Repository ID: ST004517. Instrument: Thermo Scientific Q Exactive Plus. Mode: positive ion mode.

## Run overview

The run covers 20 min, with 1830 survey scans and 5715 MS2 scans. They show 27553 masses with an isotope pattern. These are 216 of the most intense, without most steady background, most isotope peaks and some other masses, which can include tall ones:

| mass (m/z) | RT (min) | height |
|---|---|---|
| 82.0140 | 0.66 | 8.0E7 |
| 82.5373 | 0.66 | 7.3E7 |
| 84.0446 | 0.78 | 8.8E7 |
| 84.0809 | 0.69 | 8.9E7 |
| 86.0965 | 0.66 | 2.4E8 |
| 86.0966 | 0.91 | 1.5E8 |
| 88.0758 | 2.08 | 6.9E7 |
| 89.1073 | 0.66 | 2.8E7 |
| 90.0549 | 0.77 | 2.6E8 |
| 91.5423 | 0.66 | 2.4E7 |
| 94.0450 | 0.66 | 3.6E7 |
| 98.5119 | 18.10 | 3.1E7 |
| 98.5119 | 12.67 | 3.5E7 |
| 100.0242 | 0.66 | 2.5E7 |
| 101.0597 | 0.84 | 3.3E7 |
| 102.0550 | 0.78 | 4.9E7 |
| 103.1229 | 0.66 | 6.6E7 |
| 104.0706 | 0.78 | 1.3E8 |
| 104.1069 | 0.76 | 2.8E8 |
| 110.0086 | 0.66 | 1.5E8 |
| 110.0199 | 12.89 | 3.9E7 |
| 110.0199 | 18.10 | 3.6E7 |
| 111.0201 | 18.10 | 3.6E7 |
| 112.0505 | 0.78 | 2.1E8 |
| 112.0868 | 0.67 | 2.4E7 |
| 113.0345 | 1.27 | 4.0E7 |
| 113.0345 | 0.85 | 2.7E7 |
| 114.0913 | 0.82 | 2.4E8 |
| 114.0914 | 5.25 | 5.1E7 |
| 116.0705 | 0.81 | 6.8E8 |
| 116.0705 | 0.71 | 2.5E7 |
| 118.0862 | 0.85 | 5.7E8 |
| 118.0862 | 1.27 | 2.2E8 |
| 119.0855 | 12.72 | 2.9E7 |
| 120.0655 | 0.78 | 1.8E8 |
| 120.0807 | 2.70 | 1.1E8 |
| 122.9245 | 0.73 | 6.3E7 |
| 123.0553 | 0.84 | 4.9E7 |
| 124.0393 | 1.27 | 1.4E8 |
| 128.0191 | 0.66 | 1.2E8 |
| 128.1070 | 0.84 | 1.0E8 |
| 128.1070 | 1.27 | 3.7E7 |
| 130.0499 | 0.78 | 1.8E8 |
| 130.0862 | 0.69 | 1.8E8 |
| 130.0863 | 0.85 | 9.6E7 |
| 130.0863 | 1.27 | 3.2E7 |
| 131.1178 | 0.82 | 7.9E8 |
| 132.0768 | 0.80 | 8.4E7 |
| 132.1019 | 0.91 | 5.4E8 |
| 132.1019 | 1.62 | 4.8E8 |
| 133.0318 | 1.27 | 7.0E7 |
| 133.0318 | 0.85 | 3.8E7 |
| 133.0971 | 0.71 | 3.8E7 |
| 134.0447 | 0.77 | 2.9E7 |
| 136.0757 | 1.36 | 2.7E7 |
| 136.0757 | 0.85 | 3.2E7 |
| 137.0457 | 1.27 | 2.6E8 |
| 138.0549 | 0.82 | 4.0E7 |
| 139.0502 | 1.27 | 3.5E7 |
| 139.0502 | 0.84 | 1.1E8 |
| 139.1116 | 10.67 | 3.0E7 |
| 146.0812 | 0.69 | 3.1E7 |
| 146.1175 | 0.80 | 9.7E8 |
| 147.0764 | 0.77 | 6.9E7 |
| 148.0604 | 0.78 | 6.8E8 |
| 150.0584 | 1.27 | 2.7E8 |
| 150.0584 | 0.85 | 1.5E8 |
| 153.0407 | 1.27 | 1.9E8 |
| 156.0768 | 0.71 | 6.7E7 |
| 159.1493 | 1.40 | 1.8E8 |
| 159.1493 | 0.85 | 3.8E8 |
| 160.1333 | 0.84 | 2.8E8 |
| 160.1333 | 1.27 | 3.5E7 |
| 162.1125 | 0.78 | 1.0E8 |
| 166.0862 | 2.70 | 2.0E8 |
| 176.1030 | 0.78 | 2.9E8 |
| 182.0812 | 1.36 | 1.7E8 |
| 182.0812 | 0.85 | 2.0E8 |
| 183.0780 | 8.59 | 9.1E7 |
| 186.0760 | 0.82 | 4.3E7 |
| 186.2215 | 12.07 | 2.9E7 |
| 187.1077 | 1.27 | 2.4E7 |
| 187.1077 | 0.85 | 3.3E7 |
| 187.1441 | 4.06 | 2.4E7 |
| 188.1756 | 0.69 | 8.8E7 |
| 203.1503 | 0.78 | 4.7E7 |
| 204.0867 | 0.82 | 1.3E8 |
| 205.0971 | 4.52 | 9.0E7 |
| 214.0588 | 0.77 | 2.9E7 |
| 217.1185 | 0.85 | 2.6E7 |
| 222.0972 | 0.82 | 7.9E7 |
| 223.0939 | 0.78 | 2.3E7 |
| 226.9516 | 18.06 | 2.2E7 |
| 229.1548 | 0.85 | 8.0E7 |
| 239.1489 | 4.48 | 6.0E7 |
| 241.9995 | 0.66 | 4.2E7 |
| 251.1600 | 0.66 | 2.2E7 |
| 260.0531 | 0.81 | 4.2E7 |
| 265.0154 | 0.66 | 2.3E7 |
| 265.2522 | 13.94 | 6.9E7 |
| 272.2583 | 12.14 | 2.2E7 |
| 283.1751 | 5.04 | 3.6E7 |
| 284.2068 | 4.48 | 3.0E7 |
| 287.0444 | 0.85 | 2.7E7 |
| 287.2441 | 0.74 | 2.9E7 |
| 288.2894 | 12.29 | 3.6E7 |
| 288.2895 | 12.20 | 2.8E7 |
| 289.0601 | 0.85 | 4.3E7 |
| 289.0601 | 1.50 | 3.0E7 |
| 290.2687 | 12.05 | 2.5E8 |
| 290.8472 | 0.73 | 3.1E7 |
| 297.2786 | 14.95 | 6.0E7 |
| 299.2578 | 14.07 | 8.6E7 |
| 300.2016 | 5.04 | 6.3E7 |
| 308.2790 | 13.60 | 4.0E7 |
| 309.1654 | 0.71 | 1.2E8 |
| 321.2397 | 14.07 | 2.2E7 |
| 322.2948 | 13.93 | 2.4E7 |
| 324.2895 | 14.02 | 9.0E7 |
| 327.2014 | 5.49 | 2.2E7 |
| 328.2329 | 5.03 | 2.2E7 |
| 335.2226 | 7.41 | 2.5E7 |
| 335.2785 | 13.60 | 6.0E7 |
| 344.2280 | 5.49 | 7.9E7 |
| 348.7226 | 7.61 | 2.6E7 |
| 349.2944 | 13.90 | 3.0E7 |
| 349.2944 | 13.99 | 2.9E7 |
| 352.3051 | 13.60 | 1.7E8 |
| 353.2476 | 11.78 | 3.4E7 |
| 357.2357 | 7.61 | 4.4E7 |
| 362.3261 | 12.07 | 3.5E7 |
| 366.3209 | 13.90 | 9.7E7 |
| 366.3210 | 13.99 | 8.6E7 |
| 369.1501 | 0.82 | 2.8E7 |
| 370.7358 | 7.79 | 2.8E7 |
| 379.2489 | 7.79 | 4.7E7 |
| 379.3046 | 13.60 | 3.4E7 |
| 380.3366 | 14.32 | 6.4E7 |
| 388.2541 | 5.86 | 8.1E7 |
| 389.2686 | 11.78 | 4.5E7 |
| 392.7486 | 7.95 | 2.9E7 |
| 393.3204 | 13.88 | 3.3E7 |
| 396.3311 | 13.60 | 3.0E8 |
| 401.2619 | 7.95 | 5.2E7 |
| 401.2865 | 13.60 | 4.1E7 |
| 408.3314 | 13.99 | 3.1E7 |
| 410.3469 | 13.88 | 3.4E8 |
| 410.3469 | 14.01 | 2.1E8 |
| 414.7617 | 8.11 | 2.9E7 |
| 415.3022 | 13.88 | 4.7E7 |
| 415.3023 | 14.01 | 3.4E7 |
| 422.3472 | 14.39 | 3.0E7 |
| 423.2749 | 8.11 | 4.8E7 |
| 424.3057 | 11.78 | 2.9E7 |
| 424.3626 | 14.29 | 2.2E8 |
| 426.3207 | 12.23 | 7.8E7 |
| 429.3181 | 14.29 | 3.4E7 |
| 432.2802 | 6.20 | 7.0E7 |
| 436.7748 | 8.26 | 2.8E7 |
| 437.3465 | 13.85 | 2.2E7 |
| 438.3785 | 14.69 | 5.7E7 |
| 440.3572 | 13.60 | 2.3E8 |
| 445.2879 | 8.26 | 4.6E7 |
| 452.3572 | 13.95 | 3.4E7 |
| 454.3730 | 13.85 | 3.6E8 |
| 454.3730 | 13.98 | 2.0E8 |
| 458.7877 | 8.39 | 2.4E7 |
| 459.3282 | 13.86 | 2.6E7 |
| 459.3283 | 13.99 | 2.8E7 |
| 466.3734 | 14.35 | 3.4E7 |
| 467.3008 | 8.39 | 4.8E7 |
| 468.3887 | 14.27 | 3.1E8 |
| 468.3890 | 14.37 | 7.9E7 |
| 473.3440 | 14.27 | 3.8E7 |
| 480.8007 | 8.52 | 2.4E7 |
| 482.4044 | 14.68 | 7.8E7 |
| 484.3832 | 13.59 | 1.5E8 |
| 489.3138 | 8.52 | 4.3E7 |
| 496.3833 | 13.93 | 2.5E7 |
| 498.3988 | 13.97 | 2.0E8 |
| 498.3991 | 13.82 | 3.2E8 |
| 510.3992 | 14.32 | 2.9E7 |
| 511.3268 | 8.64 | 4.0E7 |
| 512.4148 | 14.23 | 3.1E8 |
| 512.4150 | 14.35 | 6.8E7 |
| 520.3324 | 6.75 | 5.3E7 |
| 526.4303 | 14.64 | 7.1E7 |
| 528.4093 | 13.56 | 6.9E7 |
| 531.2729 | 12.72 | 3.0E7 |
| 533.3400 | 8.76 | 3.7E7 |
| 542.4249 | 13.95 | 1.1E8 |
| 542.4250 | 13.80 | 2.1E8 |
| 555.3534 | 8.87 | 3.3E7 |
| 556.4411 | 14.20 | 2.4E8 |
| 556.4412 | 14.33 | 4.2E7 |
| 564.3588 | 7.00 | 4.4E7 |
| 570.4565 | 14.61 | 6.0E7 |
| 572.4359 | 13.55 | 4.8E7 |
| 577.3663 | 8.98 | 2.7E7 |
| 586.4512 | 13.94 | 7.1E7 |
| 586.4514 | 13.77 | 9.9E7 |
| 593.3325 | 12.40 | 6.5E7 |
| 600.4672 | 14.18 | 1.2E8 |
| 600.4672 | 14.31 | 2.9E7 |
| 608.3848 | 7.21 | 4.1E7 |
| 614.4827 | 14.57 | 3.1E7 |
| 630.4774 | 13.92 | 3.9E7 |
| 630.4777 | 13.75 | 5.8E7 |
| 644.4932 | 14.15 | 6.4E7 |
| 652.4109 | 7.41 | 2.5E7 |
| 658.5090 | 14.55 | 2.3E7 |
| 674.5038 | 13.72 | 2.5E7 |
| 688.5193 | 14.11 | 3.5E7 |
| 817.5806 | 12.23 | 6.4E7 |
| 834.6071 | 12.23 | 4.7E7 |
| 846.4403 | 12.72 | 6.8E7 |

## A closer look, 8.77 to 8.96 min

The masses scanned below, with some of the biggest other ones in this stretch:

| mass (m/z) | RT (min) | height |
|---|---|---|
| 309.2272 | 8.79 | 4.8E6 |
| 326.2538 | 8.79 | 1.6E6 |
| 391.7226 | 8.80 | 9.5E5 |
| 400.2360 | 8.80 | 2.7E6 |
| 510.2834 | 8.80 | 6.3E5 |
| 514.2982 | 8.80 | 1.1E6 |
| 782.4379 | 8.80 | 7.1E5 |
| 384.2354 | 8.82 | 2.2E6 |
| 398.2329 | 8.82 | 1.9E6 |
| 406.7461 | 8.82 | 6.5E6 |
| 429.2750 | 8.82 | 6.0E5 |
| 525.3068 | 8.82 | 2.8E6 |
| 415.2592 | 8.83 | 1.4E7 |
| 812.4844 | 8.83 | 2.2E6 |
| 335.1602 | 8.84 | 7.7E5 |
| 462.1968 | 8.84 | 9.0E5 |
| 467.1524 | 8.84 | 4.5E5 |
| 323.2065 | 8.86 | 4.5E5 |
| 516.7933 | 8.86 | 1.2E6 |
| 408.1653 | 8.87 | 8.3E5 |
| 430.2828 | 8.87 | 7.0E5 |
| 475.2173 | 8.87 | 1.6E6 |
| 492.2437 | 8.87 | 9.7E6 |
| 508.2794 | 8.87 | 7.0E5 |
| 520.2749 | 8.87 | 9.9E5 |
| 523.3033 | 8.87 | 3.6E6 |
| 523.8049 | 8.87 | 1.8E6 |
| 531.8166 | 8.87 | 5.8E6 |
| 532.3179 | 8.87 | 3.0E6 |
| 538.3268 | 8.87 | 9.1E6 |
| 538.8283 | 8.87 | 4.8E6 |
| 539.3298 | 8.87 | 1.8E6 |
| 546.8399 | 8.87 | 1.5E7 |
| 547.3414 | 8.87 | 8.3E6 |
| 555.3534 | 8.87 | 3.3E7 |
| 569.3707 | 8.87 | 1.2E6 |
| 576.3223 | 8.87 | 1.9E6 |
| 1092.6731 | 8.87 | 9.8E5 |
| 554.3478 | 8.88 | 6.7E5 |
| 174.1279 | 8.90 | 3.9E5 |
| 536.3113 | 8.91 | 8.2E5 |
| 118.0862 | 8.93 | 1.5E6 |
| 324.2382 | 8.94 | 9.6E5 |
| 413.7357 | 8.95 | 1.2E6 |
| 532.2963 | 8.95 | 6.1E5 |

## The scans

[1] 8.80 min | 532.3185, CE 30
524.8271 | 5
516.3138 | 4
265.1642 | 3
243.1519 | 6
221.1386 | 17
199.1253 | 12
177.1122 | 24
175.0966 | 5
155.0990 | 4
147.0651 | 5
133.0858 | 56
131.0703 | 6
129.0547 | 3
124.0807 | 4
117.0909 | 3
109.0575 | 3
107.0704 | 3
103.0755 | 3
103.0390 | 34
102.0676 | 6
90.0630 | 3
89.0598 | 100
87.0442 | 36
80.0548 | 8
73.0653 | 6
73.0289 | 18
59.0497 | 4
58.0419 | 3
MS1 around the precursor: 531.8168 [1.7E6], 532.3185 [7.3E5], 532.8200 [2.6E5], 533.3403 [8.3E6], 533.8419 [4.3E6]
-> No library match. No formula scored well. Low-mass fragments fit 131.0703 C6H11O3+, 103.0390 C4H7O3+, 89.0598 C4H9O2+, 87.0442 C4H7O2+, 73.0653 C4H9O+, 73.0289 C3H5O2+. The spectrum may be mixed.

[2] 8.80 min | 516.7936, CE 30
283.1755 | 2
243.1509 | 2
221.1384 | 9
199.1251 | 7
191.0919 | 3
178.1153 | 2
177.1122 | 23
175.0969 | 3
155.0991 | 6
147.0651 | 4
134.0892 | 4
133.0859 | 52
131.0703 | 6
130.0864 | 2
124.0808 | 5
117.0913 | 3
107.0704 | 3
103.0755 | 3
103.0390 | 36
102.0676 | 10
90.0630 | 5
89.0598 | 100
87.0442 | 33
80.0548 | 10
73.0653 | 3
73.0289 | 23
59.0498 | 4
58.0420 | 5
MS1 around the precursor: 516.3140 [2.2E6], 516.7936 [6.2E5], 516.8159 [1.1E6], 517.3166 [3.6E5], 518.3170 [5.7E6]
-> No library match. No formula scored well. Low-mass fragments fit 131.0703 C6H11O3+, 103.0390 C4H7O3+, 89.0598 C4H9O2+, 87.0442 C4H7O2+, 73.0289 C3H5O2+. The spectrum may be mixed.

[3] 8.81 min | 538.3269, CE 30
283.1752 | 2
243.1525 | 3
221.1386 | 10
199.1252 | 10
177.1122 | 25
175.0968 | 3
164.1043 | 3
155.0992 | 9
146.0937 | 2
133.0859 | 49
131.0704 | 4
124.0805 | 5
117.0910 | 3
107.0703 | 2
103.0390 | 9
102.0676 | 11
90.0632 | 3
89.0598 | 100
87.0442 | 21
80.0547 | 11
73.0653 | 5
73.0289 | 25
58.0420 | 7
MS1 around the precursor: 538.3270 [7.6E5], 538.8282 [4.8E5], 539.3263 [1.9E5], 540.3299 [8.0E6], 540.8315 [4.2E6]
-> Likely multiply charged ion. This ion alone may not settle the call. Confidence 0.90.

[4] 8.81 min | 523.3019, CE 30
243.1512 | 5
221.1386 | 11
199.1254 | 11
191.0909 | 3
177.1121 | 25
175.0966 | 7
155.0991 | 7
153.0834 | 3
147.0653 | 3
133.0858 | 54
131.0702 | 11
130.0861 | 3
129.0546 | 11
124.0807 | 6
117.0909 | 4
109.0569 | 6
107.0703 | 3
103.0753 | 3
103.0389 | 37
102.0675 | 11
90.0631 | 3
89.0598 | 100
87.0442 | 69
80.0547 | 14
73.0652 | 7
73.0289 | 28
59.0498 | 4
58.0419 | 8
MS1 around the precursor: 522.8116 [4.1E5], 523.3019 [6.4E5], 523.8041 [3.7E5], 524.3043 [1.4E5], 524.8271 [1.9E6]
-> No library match. Tentative formulas, best first: C25H48O9P+ 0.36; C26H48ClO8+ 0.12. Low-mass fragments fit 131.0702 C6H11O3+, 129.0546 C6H9O3+, 103.0389 C4H7O3+, 89.0598 C4H9O2+, 87.0442 C4H7O2+, 73.0652 C4H9O+, 73.0289 C3H5O2+. The spectrum may be mixed.

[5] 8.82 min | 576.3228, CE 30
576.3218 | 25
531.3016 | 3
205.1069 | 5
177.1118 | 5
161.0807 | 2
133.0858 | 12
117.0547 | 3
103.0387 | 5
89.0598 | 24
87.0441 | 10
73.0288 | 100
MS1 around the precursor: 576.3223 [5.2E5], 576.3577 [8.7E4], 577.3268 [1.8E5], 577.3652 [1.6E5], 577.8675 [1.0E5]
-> Likely formula C24H46O14 ([M+NH4]+, ion C24H50NO14+). Confidence 0.75. Class: Carboxylic acids and derivatives.
Peaks: 576.3218: C24H50NO14+ (precursor) | 205.1069: C9H17O5+ | 177.1118: C8H17O4+ | 103.0387: C4H7O3+ | 89.0598: C4H9O2+ | 87.0441: C4H7O2+ | 73.0288: C3H5O2+
Ranked candidates for C24H46O14 [M+NH4]+: 14% O=COCCOCCOCCOCCOCCOCCOCCOCCOCCOCCOCCOC=O (in silico) | 12% O=C(O)CCOCCOCCOCCOCCOCCOCCOCCOCCOCCOCCC(=O)O | 74% none of these

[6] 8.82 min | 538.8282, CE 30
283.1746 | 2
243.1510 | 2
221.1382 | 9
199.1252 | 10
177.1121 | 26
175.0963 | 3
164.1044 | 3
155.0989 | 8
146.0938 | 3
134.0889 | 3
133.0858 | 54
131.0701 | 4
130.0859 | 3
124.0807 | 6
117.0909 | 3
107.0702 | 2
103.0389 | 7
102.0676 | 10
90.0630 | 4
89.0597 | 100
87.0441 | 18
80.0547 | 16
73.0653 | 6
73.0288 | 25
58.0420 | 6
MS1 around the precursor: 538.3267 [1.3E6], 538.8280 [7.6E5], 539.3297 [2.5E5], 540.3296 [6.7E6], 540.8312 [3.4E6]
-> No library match. No formula scored well. Low-mass fragments fit 103.0389 C4H7O3+, 89.0597 C4H9O2+, 87.0441 C4H7O2+, 73.0653 C4H9O+, 73.0288 C3H5O2+. The spectrum may be mixed.

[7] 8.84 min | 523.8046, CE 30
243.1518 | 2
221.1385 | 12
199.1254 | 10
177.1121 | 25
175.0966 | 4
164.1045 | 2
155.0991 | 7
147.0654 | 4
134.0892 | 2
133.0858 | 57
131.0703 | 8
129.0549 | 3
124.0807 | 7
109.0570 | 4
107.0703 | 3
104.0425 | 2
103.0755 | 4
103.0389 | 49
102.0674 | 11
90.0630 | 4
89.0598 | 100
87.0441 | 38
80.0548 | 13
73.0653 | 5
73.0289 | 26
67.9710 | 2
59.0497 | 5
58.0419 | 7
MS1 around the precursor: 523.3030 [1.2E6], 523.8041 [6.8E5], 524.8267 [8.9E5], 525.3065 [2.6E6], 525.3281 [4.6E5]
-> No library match. No formula scored well. Low-mass fragments fit 131.0703 C6H11O3+, 103.0389 C4H7O3+, 89.0598 C4H9O2+, 87.0441 C4H7O2+, 73.0653 C4H9O+, 73.0289 C3H5O2+. The spectrum may be mixed.

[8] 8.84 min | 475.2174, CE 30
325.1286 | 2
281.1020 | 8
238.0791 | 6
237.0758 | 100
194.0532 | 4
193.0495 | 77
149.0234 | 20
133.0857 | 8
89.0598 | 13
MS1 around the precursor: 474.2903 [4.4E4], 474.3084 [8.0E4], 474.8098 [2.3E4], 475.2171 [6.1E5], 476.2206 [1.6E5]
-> Likely formula C22H34O11 ([M+H]+, ion C22H35O11+). Confidence 0.84.
Peaks: 281.1020: C14H17O6+ | 237.0758: C12H13O5+ | 193.0495: C10H9O4+ | 149.0234: C8H5O3+ | 89.0598: C4H9O2+
Ranked candidates for C22H34O11 [M+H]+: 9% O=C(OCCO)c1ccc(C(=O)OCCOCCOCCOCCOCCOCCO)cc1 (in silico) | 5% O=C(OCCOCCOCCO)c1ccc(C(=O)OCCOCCOCCOCCO)cc1 (in silico) | 86% none of these

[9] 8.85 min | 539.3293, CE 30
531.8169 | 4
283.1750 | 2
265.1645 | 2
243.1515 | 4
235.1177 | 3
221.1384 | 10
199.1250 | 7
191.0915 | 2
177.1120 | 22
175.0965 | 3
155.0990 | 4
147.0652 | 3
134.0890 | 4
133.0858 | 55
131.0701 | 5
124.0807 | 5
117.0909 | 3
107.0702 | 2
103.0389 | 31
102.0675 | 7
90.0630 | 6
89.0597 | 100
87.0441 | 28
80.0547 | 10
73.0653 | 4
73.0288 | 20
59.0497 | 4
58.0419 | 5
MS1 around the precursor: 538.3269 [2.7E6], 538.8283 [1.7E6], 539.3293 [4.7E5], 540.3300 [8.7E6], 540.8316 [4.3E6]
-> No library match. No formula scored well. Low-mass fragments fit 131.0701 C6H11O3+, 103.0389 C4H7O3+, 89.0597 C4H9O2+, 87.0441 C4H7O2+, 73.0288 C3H5O2+. The spectrum may be mixed.

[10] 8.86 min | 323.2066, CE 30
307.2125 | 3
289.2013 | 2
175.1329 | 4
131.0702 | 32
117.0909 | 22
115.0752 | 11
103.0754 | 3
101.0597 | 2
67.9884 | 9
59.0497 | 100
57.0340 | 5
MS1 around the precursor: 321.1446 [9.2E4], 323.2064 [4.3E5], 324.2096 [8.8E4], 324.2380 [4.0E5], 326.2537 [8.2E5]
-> Likely formula C15H30O7 ([M+H]+, ion C15H31O7+). Confidence 0.96.
Peaks: 175.1329: C9H19O3+ | 131.0702: C6H11O3+ | 117.0909: C6H13O2+ | 115.0752: C6H11O2+ | 59.0497: C3H7O+ | 57.0340: C3H5O+
Ranked candidates for C15H30O7 [M+H]+: 16% CC(O)COC(C)COC(C)COC(C)COC(C)C(=O)O (in silico) | 3% CC(O)COC(C)COC(C)COC(C)COCCC(=O)O | 81% none of these

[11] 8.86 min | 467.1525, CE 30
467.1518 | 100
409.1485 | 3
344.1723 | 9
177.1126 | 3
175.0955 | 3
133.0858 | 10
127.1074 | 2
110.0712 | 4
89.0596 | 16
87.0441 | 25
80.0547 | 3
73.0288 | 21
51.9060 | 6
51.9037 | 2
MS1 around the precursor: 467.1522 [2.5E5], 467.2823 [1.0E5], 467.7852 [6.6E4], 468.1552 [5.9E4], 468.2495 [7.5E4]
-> Likely formula C20H28O11 ([M+Na]+, ion C20H28NaO11+). This ion alone may not settle the call. Confidence 0.79.
Peaks: 467.1518: C20H28NaO11+ (precursor) | 177.1126: C8H17O4+ | 89.0596: C4H9O2+ | 87.0441: C4H7O2+ | 73.0288: C3H5O2+

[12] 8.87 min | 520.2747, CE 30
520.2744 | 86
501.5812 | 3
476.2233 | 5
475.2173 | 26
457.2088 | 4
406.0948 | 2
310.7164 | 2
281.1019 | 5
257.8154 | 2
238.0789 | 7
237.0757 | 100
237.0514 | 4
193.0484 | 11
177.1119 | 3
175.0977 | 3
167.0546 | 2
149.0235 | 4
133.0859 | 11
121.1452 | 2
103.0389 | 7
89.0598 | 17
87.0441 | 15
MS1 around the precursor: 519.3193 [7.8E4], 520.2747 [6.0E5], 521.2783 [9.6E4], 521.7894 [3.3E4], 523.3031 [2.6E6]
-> Best ion formula, uncertain: C24H42NO11+. Confidence 0.72.
Peaks: 520.2744: C24H42NO11+ (precursor) | 475.2173: C22H35O11+ (loss of C2H7N) | 281.1019: C14H17O6+ | 237.0757: C12H13O5+ | 149.0235: C8H5O3+ | 103.0389: C4H7O3+ | 89.0598: C4H9O2+ | 87.0441: C4H7O2+

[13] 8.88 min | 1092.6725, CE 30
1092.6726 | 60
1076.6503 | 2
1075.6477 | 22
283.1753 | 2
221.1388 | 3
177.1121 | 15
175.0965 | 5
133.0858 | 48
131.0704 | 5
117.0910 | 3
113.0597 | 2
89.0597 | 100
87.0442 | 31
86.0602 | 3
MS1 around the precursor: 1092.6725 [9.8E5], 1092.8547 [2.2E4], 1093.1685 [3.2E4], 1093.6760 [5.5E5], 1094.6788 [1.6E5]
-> [M+NH4]+ of C48H98O25; best candidate, uncertain: OCCOCCOCCOCCOCCOCCOCCOCCOCCOCCOCCOCCOCCOCCOCCOCCOCCOCCOCCOCCOCCOCCOCCOCCO. Confidence 0.70.
Peaks: 1092.6726: C48H102NO25+ (precursor) | 1075.6477: C48H99O25+ (loss of NH3) | 177.1121: C8H17O4+ | 175.0965: C8H15O4+ | 131.0704: C6H11O3+ | 89.0597: C4H9O2+ | 87.0442: C4H7O2+
Ranked candidates for C48H98O25 [M+NH4]+: 70% OCCOCCOCCOCCOCCOCCOCCOCCOCCOCCOCCOCCOCCOCCOCCOCCOCCOCCOCCOCCOCCOCCOCCOCCO | 30% none of these

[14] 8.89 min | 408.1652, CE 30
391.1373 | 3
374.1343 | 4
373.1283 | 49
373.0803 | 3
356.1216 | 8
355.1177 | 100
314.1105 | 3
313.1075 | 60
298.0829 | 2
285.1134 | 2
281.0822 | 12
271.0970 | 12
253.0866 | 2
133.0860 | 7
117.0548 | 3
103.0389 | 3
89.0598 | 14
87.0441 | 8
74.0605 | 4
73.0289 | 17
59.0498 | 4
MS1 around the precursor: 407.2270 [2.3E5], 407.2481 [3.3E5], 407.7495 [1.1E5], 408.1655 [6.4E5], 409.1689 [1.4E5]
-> [M+NH4]+ of C20H22O8; best candidate, uncertain: COc1cc(CCC(=O)O)cc(-c2cc(CCC(=O)O)cc(OC)c2O)c1O. Confidence 0.61. Class: Phenylpropanoic acids.
Peaks: 373.1283: C20H21O7+ (loss of H2O + NH3) | 355.1177: C20H19O6+ (loss of 2 H2O + NH3) | 313.1075: C18H17O5+ | 271.0970: C16H15O4+ | 89.0598: C4H9O2+ | 87.0441: C4H7O2+ | 73.0289: C3H5O2+
Ranked candidates for C20H22O8 [M+NH4]+: 61% COc1cc(CCC(=O)O)cc(-c2cc(CCC(=O)O)cc(OC)c2O)c1O | 39% none of these

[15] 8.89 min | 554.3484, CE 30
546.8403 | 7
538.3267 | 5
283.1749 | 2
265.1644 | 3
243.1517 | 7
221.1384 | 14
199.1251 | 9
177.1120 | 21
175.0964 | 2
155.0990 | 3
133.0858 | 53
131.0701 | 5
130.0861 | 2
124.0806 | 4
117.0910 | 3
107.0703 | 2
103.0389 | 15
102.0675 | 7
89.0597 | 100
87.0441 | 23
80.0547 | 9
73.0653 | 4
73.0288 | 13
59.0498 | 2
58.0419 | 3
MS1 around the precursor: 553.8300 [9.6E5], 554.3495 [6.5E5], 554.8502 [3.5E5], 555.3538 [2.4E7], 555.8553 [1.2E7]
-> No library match. No formula scored well. Low-mass fragments fit 103.0389 C4H7O3+, 89.0597 C4H9O2+, 87.0441 C4H7O2+, 73.0288 C3H5O2+. The spectrum may be mixed.

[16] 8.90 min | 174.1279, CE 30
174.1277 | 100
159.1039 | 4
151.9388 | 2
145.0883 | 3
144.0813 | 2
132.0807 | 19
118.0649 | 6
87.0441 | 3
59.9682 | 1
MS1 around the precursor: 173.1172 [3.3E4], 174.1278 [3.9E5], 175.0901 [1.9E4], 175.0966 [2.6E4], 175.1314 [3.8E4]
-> [M+H]+ of C12H15N; probably 2,2,4-Trimethyl-1,2-dihydroquinoline, CC1=CC(C)(C)Nc2ccccc21 or a near isomer. Confidence 0.74.
Peaks: 174.1277: C12H16N+ (precursor) | 159.1039: C11H13N+• | 145.0883: C10H11N+• | 144.0813: C10H10N+ (loss of C2H6) | 132.0807: C9H10N+ (loss of C3H6) | 118.0649: C8H8N+ (loss of C4H8)
Ranked candidates for C12H15N [M+H]+: 40% 2,2,4-Trimethyl-1,2-dihydroquinoline, CC1=CC(C)(C)Nc2ccccc21 | 60% none of these

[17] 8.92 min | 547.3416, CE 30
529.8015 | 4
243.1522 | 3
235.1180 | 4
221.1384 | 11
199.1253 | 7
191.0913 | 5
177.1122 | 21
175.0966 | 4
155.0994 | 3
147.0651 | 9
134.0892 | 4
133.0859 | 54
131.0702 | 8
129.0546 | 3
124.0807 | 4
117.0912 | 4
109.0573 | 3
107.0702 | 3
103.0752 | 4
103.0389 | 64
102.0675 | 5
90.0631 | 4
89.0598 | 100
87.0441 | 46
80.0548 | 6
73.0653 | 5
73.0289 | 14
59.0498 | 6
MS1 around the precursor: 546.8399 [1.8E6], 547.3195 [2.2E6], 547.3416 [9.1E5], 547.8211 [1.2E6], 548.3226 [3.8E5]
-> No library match. No formula scored well. Low-mass fragments fit 131.0702 C6H11O3+, 103.0389 C4H7O3+, 89.0598 C4H9O2+, 87.0441 C4H7O2+, 73.0289 C3H5O2+, 59.0498 C3H7O+. The spectrum may be mixed.

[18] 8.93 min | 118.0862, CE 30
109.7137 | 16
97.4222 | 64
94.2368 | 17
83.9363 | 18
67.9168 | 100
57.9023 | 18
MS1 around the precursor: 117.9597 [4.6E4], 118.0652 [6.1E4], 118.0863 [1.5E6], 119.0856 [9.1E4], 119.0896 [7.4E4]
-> Composition C5H12NO2+; not identified further. Much of the strong signal is not assigned to this ion.

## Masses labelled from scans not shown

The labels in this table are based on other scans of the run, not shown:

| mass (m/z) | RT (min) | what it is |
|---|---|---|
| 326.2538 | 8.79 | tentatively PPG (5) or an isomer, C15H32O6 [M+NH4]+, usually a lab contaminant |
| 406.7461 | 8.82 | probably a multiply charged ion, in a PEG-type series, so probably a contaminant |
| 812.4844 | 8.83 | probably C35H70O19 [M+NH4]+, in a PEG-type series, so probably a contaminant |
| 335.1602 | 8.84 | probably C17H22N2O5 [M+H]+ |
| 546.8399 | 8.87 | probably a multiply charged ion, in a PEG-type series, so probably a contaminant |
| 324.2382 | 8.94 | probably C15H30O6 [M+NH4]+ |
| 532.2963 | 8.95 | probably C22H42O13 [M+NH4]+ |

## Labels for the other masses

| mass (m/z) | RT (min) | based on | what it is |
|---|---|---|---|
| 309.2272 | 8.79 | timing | probably [M+H]+ of the molecule that gives 326.2538 (tentatively PPG (5) or an isomer), usually a lab contaminant |
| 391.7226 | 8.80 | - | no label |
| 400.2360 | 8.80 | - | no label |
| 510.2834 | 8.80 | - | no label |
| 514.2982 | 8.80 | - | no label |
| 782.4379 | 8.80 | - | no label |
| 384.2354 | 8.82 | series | probably a PEG-type polymer or detergent, in a series with steps of C2H4O |
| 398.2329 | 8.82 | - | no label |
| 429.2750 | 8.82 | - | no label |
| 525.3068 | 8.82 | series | probably a PEG-type polymer or detergent, in a series with steps of C2H4O |
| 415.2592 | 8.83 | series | probably a PEG-type polymer or detergent, in a series with steps of C2H4O |
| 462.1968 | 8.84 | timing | probably [M+NH4]+ of the molecule that gives 467.1524 (C20H28O11) |
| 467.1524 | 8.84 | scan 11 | probably C20H28O11 [M+Na]+ |
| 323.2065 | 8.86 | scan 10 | probably C15H30O7 [M+H]+ |
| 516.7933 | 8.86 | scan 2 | no label |
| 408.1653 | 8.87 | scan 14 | tentatively COc1cc(CCC(=O)O)cc(-c2cc(CCC(=O)O)cc(OC)c2O)c1O, C20H22O8 [M+NH4]+ |
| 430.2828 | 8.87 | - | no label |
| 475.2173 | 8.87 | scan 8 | probably C22H34O11 [M+H]+ |
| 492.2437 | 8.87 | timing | probably [M+NH4]+ of the molecule that gives 475.2173 (C22H34O11) |
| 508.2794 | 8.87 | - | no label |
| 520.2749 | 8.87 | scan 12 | tentatively C24H42NO11+ |
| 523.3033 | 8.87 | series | probably a PEG-type polymer or detergent, in a series with steps of C2H4O |
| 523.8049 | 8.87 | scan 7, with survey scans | probably an isotope peak of 523.3033 |
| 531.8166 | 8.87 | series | probably a PEG-type polymer or detergent, in a series with steps of C2H4O |
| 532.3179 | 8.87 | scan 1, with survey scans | probably an isotope peak of 531.8166 |
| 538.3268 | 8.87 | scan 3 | probably a multiply charged ion, in a PEG-type series, so probably a contaminant |
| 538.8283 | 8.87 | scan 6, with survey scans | probably an isotope peak of 538.3268 |
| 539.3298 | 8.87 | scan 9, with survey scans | probably an isotope peak of 538.3268 |
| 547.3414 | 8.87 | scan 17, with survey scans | probably an isotope peak of 546.8399 |
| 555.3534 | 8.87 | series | probably a PEG-type polymer or detergent, in a series with steps of C2H4O |
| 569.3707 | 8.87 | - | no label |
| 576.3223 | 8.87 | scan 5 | probably C24H46O14 [M+NH4]+ |
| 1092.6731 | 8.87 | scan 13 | tentatively OCCOCCOCCOCCOCCOCCOCCOCCOCCOCCOCCOCCOCCOCCOCCOCCOCCOCCOCCOCCOCCOCCOCCOCCO, C48H98O25 [M+NH4]+, usually a lab contaminant |
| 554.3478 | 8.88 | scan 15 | no label |
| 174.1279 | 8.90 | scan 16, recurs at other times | likely 2,2,4-Trimethyl-1,2-dihydroquinoline or an isomer, C12H15N [M+H]+, usually a lab contaminant (perhaps background, or a peak's tail) |
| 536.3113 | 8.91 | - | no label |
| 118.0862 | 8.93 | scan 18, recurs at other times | probably C5H12NO2+ (the spectrum may be mixed) (perhaps background, or a peak's tail) |
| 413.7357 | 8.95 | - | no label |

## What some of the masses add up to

- At 8.79 min, 2 masses probably come from one molecule, tentatively PPG (5) or an isomer (C15H32O6), usually a lab contaminant: 326.2538 [M+NH4]+ and 309.2272 [M+H]+.
- At 8.84 min, 2 masses probably come from one molecule, C20H28O11: 467.1524 [M+Na]+ and 462.1968 [M+NH4]+.
- At 8.87 min, 2 masses probably come from one molecule, C22H34O11: 475.2173 [M+H]+ and 492.2437 [M+NH4]+.